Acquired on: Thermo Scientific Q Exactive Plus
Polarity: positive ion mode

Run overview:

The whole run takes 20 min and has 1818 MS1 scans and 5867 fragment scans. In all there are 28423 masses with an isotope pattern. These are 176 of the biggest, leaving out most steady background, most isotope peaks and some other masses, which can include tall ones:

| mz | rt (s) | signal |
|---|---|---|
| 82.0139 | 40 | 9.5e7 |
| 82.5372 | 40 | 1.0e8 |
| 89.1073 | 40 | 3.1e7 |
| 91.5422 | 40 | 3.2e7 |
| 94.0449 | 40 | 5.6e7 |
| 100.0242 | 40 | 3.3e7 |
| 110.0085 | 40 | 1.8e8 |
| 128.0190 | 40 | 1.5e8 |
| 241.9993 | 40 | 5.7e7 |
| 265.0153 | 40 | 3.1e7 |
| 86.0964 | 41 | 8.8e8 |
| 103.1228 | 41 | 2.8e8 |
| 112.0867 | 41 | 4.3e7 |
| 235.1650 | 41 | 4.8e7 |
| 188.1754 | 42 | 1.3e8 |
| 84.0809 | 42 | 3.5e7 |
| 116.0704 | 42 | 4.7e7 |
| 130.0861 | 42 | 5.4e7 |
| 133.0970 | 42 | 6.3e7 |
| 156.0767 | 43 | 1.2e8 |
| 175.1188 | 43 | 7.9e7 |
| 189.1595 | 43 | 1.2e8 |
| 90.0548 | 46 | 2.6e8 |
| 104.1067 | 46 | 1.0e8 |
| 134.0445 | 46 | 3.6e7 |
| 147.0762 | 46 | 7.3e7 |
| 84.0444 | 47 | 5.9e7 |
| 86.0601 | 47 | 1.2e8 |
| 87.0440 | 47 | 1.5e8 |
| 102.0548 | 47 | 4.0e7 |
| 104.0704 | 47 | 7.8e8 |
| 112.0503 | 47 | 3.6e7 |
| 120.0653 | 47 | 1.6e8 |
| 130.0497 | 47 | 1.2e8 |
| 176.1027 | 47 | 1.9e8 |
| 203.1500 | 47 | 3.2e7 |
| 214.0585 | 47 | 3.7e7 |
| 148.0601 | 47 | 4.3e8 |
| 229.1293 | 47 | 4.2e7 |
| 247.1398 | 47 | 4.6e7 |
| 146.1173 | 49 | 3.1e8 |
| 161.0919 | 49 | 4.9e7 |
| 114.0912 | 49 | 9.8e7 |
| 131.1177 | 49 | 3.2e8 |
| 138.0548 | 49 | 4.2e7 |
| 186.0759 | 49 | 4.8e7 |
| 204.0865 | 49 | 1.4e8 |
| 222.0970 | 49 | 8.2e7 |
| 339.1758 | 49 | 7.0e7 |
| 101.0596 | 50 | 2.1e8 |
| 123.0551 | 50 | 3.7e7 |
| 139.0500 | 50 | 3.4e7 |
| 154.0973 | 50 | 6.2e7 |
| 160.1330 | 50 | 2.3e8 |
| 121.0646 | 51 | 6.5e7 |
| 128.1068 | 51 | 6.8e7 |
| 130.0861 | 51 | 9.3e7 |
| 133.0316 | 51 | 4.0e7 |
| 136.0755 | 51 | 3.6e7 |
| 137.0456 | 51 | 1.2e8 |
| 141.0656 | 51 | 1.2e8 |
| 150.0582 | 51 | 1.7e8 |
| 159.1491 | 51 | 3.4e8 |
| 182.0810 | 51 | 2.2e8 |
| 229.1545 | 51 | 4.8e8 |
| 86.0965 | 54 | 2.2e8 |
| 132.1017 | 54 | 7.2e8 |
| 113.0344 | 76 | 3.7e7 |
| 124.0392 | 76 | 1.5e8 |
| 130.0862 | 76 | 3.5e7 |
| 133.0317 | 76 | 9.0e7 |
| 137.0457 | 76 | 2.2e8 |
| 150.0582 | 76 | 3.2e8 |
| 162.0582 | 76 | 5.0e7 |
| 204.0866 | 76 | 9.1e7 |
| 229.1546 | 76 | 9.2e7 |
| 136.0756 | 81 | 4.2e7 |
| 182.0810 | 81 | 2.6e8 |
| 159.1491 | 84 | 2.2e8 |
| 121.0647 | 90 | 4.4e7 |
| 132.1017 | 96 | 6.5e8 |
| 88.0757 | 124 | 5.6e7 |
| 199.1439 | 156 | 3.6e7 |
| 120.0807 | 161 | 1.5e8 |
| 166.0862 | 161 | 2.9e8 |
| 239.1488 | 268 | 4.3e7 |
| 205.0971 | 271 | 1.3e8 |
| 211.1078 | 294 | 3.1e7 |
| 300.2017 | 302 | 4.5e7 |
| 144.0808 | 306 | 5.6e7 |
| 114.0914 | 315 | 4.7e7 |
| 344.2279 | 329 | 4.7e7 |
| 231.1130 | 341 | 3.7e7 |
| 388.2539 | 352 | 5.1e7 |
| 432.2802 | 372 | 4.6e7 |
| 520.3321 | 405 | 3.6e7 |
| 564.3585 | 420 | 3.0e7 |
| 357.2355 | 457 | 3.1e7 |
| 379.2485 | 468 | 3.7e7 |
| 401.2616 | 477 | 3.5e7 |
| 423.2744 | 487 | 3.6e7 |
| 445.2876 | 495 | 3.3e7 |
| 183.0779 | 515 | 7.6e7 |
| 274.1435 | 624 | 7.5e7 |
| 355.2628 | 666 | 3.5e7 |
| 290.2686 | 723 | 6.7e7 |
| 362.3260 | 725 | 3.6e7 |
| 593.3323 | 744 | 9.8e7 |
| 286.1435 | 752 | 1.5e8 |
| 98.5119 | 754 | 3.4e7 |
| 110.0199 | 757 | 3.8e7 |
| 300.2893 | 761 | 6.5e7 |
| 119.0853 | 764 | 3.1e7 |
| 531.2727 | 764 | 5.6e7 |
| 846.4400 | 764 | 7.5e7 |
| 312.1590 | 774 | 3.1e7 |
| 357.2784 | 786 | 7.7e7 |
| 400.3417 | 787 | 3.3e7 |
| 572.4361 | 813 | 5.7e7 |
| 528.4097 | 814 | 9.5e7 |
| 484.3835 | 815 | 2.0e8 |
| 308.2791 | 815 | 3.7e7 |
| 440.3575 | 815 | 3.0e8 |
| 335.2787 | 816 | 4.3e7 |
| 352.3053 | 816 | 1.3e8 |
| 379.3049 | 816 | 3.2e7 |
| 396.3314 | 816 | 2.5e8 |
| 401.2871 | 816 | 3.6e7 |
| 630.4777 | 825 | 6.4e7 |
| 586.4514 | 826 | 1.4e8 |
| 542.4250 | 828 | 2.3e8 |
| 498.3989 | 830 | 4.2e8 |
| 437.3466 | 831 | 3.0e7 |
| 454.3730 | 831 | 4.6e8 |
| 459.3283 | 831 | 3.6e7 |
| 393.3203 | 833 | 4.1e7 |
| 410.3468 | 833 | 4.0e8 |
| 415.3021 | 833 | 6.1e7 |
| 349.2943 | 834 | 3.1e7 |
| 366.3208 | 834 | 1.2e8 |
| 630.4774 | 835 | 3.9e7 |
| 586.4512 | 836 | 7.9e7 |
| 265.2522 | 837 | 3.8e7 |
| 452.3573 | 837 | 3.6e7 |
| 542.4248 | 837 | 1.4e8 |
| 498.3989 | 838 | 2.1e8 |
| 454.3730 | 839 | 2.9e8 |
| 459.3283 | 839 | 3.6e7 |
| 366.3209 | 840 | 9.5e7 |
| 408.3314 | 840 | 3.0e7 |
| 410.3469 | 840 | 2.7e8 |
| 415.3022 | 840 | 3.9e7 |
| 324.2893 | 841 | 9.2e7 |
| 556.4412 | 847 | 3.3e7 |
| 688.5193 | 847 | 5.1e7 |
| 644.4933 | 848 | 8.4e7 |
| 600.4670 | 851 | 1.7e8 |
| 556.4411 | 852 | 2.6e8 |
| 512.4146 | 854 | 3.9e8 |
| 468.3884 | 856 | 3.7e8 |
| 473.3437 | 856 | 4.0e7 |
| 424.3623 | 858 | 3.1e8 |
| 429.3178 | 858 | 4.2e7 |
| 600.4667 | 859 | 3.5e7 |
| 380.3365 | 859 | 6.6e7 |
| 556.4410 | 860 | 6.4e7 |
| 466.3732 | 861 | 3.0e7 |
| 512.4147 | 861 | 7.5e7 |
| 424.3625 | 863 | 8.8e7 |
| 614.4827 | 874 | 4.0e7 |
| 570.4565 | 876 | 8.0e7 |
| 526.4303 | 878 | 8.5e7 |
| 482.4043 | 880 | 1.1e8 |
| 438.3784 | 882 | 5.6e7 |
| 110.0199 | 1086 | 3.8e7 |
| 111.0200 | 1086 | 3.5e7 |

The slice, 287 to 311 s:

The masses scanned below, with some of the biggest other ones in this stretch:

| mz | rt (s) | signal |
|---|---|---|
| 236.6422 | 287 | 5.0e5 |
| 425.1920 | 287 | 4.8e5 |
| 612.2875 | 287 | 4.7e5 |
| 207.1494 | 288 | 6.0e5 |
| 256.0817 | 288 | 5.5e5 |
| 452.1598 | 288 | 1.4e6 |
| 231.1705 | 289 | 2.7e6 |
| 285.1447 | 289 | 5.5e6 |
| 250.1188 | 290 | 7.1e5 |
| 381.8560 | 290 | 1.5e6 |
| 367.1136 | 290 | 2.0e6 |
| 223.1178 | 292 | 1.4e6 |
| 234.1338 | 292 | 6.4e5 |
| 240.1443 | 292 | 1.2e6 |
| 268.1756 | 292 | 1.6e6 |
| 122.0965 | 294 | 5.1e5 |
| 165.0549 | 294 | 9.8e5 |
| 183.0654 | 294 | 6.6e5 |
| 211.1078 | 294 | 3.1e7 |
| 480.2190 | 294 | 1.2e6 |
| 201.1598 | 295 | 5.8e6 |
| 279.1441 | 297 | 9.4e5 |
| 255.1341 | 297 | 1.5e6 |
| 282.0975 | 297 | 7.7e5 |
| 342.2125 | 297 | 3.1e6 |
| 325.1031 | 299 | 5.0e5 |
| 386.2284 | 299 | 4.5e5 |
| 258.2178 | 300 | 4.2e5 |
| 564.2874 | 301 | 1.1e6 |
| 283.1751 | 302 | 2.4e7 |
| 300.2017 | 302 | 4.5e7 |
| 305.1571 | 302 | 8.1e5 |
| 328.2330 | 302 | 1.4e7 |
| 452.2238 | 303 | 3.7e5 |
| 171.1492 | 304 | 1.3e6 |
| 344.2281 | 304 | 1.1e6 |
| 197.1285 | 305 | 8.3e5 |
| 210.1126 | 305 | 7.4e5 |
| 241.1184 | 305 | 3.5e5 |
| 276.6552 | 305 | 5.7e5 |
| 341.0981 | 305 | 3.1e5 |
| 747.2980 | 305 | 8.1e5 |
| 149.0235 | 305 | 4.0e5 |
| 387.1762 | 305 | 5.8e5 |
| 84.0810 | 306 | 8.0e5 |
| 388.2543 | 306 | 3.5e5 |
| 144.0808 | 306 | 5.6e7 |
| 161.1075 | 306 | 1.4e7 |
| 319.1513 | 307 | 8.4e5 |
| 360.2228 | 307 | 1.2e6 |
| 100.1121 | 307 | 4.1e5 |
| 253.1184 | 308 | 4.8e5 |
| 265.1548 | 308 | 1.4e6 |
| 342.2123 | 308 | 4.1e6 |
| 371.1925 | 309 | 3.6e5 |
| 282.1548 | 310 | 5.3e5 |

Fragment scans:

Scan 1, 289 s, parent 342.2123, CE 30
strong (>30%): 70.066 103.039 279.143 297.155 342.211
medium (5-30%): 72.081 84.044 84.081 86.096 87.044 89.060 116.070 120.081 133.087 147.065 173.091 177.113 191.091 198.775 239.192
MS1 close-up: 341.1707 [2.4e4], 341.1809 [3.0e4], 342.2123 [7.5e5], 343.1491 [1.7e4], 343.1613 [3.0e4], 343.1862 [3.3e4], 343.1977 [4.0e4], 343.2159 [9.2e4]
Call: The ion is C14H32NO8+. (p = 0.94)

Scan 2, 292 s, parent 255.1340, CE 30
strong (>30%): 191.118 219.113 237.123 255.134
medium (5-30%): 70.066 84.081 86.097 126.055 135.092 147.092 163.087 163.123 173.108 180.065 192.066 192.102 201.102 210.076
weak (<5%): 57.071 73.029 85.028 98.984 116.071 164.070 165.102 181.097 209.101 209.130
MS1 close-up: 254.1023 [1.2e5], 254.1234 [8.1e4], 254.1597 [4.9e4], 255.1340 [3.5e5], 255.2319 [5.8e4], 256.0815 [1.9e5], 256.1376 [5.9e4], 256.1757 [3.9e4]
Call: Best ion formula, uncertain: C12H19N2O4+. (p = 0.87)

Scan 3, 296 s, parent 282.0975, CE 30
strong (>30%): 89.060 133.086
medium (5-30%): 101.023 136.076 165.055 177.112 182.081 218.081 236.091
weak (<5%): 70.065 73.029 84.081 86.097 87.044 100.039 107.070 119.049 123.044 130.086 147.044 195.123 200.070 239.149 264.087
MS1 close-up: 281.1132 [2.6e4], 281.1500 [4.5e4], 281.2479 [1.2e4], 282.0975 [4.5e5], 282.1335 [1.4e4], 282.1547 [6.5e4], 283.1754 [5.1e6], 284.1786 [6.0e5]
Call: Ion C13H16NO6+, likely [M+H]+ of C13H15NO6; structure open. (p = 0.90). Likely class: Carboxylic acids and derivatives.
Chance of each structure for C13H15NO6 [M+H]+:
  O=C(O)CCC(=O)NC(Cc1ccc(O)cc1)C(=O)O 0.28
  not listed 0.72

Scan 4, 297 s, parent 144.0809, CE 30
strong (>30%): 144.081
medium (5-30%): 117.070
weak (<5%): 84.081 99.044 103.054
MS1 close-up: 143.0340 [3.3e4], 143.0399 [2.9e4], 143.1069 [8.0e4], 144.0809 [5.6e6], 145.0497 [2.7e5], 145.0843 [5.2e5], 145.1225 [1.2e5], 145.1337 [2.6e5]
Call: The ion is C10H10N+. (p = 1.00)

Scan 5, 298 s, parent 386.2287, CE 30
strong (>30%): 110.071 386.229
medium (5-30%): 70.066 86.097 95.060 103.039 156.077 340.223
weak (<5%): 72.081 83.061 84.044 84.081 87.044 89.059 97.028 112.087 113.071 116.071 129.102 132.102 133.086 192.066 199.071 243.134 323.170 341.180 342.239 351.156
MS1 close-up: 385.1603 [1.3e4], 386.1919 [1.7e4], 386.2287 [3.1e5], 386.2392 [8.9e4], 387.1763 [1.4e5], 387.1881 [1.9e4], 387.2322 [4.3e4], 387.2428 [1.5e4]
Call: Best ion formula, uncertain: C18H32N3O6+. (p = 0.89)

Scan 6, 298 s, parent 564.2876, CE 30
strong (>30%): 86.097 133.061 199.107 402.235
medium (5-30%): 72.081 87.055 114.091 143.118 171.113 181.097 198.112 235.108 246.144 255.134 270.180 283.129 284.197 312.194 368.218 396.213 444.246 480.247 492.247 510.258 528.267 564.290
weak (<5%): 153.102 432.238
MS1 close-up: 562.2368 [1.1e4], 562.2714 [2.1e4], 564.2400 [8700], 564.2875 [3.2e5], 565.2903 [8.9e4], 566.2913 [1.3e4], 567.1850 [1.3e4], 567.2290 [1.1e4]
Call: Ion C23H42N5O11+, likely [M+H]+ of C23H41N5O11; structure open. (p = 0.94) Likely class: Carboxylic acids and derivatives.

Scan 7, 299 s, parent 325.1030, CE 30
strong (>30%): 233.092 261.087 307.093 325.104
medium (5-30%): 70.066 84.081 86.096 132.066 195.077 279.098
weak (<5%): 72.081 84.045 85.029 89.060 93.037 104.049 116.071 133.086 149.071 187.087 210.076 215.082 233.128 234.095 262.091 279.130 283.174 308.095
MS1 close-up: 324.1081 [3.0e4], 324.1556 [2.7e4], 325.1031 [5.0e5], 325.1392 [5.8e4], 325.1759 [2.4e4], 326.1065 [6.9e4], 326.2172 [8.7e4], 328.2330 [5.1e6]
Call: Ion C14H17N2O7+, likely [M+H]+ of C14H16N2O7; structure open. (p = 0.94) Likely class: Carboxylic acids and derivatives.

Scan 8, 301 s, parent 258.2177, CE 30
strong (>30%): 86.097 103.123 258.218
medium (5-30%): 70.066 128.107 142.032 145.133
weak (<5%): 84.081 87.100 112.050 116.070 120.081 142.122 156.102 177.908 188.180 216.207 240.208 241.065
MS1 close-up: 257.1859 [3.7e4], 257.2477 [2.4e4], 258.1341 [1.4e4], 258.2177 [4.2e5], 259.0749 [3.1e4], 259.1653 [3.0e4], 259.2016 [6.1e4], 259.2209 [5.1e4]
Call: Ion C13H28N3O2+, likely [M+H]+ of C13H27N3O2; structure open. (p = 0.96). Likely class: Carboxylic acids and derivatives.
Chance of each structure for C13H27N3O2 [M+H]+:
  CC(=O)NC(CC(C)C)C(=O)NCCCCCN (in silico) 0.10
  CCC(C)C(NC(C)=O)C(=O)NCCCCCN (in silico) 0.08
  not listed 0.82

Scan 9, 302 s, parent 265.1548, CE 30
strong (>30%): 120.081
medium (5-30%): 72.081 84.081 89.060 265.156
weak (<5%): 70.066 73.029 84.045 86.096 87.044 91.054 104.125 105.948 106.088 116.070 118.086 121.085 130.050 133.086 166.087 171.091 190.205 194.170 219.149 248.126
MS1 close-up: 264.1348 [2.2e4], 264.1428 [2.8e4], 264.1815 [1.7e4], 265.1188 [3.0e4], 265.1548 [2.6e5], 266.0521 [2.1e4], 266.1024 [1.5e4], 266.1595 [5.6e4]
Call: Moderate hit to Phenylalanylvaline, O=C(NC(C(=O)O)C(C)C)C(N)Cc1ccccc1; C14H20N2O3 as [M+H]+. The formula is firmer than the structure. Compound class: Organic acids and derivatives / Carboxylic acids and derivatives.

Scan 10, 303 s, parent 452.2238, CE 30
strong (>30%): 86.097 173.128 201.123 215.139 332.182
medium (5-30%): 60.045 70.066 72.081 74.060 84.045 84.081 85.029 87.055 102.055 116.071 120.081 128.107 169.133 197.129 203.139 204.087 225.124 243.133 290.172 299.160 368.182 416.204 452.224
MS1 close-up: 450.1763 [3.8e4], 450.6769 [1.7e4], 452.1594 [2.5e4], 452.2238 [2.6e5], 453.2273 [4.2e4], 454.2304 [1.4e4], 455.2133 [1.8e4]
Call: Ion C18H34N3O10+, likely [M+H]+ of C18H33N3O10; structure open. (p = 0.96)

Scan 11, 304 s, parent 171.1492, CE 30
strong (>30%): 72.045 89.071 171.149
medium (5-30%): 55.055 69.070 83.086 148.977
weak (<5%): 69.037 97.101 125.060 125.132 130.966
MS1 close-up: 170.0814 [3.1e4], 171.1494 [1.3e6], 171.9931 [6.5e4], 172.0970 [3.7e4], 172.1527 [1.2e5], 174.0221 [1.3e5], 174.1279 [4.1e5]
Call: Ion C9H19N2O+, likely [M+H]+ of C9H18N2O; structure open. (p = 0.89).
Chance of each structure for C9H18N2O [M+H]+:
  3-Cyclohexyl-1,1-dimethylurea, CN(C)C(=O)NC1CCCCC1 0.28
  not listed 0.72

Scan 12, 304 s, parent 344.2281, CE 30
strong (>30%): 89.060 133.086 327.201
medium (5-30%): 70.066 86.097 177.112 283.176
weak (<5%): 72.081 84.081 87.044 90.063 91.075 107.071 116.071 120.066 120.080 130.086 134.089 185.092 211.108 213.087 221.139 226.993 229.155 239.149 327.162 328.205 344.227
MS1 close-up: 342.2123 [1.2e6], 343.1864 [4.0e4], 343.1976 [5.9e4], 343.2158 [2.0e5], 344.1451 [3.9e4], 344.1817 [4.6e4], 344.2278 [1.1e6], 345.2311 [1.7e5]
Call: heptaethylene glycol, OCCOCCOCCOCCOCCOCCOCCO; C14H30O8, [M+NH4]+. No standard was run. (p = 0.93). Likely class: Organooxygen compounds.
Chance of each structure for C14H30O8 [M+NH4]+:
  heptaethylene glycol, OCCOCCOCCOCCOCCOCCOCCO 0.93
  not listed 0.07

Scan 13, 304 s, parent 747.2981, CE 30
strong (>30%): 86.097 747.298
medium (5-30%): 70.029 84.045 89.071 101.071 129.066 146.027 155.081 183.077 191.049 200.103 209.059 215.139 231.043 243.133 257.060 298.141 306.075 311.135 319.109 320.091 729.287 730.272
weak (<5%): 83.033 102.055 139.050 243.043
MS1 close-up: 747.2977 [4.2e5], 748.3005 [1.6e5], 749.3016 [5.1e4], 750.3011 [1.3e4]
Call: Losses from the precursor: NH3 to 730.272. Low-mass fragments fit 101.071 C4H9N2O+, 89.071 C3H9N2O+, 86.097 C5H12N+, 84.045 C4H6NO+, 70.029 C3H4NO+. Often a marker: 86.097 (leucine or isoleucine immonium), 84.045 (glutamate or glutamine fragment); isomers are possible. Formula: undetermined. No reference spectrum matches.

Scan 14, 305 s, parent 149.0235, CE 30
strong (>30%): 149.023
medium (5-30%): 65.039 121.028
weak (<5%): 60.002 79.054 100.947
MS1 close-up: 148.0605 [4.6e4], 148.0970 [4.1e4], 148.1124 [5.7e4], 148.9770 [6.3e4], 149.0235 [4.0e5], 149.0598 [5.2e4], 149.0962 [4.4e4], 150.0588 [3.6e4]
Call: The ion is C8H5O3+. (p = 1.00)

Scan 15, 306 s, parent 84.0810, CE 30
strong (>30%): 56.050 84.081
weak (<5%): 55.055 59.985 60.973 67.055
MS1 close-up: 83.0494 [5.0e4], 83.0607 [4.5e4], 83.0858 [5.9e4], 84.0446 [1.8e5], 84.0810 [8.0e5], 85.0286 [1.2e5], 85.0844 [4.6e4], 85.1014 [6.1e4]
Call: The ion is C5H10N+. (p = 1.00).
Chance of each structure:
  Prolinol, OCC1CCCN1 as [M+H-H2O]+ 0.11
  piperidin-3-ol, OC1CCCNC1 as [M+H-H2O]+ 0.10
  Tetrahydropyridine, C1=CNCCC1 as [M+H]+ 0.05
  not listed 0.74

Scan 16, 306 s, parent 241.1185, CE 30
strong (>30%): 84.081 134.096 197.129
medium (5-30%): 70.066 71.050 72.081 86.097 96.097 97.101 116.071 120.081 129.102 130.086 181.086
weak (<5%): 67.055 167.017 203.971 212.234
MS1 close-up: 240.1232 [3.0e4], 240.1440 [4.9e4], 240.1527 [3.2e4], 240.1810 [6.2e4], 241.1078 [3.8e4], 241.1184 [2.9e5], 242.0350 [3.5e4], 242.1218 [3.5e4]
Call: Ion C11H17N2O4+, likely [M+H]+ of C11H16N2O4; structure open. (p = 0.87).
Chance of each structure for C11H16N2O4 [M+H]+:
  NC(CCCCn1cccc1C(=O)O)C(=O)O (in silico) 0.12
  not listed 0.88

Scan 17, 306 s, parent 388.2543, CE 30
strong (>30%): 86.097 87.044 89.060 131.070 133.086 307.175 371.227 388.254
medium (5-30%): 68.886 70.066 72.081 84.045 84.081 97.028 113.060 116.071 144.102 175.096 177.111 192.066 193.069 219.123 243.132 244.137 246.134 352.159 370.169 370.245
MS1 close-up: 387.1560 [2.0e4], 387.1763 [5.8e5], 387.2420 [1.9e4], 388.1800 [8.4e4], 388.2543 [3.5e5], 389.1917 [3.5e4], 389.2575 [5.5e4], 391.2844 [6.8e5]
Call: Losses from the precursor: NH3 to 371.227, H2O to 370.245. Best ion formula, uncertain: C16H38NO9+. (p = 0.77)

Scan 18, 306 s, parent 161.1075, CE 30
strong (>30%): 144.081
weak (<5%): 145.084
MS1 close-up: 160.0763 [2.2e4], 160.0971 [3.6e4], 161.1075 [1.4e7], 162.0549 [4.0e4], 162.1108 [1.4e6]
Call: Losses from the precursor: NH3 to 144.081. Tentatively Tryptamine, NCCc1c[nH]c2ccccc12 (C10H12N2, [M+H]+). (p = 0.69). Likely class: Indoles and derivatives.
Chance of each structure for C10H12N2 [M+H]+:
  Tryptamine, NCCc1c[nH]c2ccccc12 0.69
  not listed 0.31

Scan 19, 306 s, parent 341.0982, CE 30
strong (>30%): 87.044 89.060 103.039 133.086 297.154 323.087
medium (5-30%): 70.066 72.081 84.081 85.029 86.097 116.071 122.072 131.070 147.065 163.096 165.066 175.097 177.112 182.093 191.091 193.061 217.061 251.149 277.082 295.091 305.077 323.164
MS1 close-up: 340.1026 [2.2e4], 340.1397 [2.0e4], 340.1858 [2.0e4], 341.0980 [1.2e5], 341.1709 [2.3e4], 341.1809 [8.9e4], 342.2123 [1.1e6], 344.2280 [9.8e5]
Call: Losses from the precursor: C6H8O6 to 165.066. Ion C14H17N2O8+, likely [M+H]+ of C14H16N2O8; structure open. (p = 0.74).
Chance of each structure for C14H16N2O8 [M+H]+:
  Vulgaxanthin-II, O=C(O)CCC(N=CC=C1C=C(C(=O)O)NC(C(=O)O)C1)C(=O)O 0.39
  not listed 0.61

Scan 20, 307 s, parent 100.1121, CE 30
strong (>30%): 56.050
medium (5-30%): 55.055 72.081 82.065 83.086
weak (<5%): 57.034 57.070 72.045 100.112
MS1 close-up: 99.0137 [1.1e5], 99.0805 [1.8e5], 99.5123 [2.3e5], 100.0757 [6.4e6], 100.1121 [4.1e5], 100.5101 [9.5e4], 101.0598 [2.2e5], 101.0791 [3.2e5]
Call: Ion C6H14N+, likely [M+H]+ of C6H13N; structure open. (p = 0.97).
Chance of each structure for C6H13N [M+H]+:
  Cyclohexylamine, NC1CCCCC1 0.44
  not listed 0.56

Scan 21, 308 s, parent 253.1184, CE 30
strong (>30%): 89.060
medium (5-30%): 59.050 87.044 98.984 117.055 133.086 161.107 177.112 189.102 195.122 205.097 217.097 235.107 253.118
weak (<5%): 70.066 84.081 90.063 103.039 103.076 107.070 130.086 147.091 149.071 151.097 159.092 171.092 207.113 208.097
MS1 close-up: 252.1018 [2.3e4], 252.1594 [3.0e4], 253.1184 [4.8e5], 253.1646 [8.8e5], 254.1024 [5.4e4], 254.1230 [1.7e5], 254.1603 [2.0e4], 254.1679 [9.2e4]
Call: Low-mass fragments fit 161.107 C10H13N2+, 133.086 C6H13O3+, 117.055 C5H9O3+, 89.060 C4H9O2+, 59.050 C3H7O+. Often a marker: 133.086 (polyethylene glycol unit), 89.060 (polyethylene glycol unit); isomers are possible. Formula: undetermined. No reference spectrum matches. The spectrum may be mixed.

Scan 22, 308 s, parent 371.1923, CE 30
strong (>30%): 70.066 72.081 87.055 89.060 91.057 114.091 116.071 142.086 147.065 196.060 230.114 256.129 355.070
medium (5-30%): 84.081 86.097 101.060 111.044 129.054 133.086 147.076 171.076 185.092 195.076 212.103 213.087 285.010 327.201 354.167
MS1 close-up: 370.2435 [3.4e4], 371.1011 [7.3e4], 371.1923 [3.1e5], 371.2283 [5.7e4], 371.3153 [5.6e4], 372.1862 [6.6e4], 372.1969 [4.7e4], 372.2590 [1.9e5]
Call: Ion C16H27N4O6+, likely [M+H]+ of C16H26N4O6; structure open. (p = 0.96).
Chance of each structure for C16H26N4O6 [M+H]+:
  CC(=O)NC(C(=O)NC(CC(N)=O)C(=O)N1CCCC1C(=O)O)C(C)C (in silico) 0.10
  not listed 0.90

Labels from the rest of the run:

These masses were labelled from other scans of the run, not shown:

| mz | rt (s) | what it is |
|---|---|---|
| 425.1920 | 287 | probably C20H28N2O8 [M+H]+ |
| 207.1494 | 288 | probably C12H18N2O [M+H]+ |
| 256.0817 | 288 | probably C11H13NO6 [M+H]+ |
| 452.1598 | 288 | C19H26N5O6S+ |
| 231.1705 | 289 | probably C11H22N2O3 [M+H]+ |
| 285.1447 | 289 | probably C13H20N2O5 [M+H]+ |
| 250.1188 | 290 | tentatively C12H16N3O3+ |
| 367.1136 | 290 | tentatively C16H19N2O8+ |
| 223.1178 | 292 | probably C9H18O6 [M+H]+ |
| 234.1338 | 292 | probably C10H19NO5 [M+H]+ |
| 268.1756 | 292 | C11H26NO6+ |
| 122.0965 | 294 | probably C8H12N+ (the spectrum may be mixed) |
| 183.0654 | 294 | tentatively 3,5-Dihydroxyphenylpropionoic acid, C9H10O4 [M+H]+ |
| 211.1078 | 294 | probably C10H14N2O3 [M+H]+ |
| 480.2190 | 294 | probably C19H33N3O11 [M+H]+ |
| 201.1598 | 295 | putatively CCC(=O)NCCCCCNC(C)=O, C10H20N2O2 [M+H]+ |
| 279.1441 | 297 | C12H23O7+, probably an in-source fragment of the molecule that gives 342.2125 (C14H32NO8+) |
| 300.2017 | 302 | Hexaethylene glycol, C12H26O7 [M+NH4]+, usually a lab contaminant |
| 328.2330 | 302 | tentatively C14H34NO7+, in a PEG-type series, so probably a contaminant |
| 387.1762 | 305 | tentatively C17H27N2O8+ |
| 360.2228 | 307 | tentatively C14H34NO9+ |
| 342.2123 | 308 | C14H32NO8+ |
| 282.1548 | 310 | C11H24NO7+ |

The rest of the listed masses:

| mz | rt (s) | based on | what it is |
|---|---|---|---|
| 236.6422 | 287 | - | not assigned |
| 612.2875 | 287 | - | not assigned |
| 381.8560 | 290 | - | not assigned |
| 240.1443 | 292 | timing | probably [M+NH4]+ of the molecule that gives 223.1178 (C9H18O6) |
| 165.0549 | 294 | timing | probably [M+H-H2O]+ of the molecule that gives 183.0654 (tentatively 3,5-Dihydroxyphenylpropionoic acid) |
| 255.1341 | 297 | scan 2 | tentatively C12H19N2O4+ |
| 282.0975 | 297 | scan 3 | probably C13H15NO6 [M+H]+ |
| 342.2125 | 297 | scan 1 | C14H32NO8+ |
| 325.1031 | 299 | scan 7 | probably C14H16N2O7 [M+H]+ |
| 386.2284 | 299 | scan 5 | tentatively C18H32N3O6+ |
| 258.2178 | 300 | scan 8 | probably C13H27N3O2 [M+H]+ |
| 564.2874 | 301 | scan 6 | probably C23H41N5O11 [M+H]+ |
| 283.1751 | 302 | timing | probably [M+H]+ of the molecule that gives 300.2017 (Hexaethylene glycol), usually a lab contaminant |
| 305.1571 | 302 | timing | probably [M+Na]+ of the molecule that gives 300.2017 (Hexaethylene glycol), usually a lab contaminant |
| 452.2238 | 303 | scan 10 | probably C18H33N3O10 [M+H]+ |
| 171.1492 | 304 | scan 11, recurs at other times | probably C9H18N2O [M+H]+ (perhaps background, or a peak's tail) |
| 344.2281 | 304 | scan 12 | heptaethylene glycol, C14H30O8 [M+NH4]+, usually a lab contaminant |
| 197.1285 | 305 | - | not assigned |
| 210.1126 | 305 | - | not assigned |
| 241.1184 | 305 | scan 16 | probably C11H16N2O4 [M+H]+ |
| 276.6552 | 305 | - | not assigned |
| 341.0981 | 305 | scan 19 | probably C14H16N2O8 [M+H]+ |
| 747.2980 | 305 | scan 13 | not assigned |
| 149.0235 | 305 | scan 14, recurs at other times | C8H5O3+ (perhaps background, or a peak's tail) |
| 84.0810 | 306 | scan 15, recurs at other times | C5H10N+ (perhaps background, or a peak's tail) |
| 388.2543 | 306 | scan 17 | tentatively C16H38NO9+ |
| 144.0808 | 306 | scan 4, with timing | probably [M+H-NH3]+ of the molecule that gives 161.1075 (tentatively Tryptamine) |
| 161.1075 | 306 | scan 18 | tentatively Tryptamine, C10H12N2 [M+H]+ |
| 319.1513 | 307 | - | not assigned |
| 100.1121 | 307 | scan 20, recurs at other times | probably C6H13N [M+H]+ (perhaps background, or a peak's tail) |
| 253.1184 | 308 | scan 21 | not assigned |
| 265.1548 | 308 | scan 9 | tentatively Phenylalanylvaline or an isomer, C14H20N2O3 [M+H]+ |
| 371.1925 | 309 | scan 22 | probably C16H26N4O6 [M+H]+ |

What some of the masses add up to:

- At 292 s, 2 masses probably come from one molecule, C9H18O6: 223.1178 [M+H]+ and 240.1443 [M+NH4]+.
- At 294 s, 2 masses probably come from one molecule, tentatively 3,5-Dihydroxyphenylpropionoic acid (C9H10O4): 183.0654 [M+H]+ and 165.0549 [M+H-H2O]+.
- At 302 s, 3 masses probably come from one molecule, Hexaethylene glycol (C12H26O7), usually a lab contaminant: 300.2017 [M+NH4]+, 283.1751 [M+H]+ and 305.1571 [M+Na]+.
- At 306 s, 2 masses probably come from one molecule, tentatively Tryptamine (C10H12N2): 161.1075 [M+H]+ and 144.0808 [M+H-NH3]+.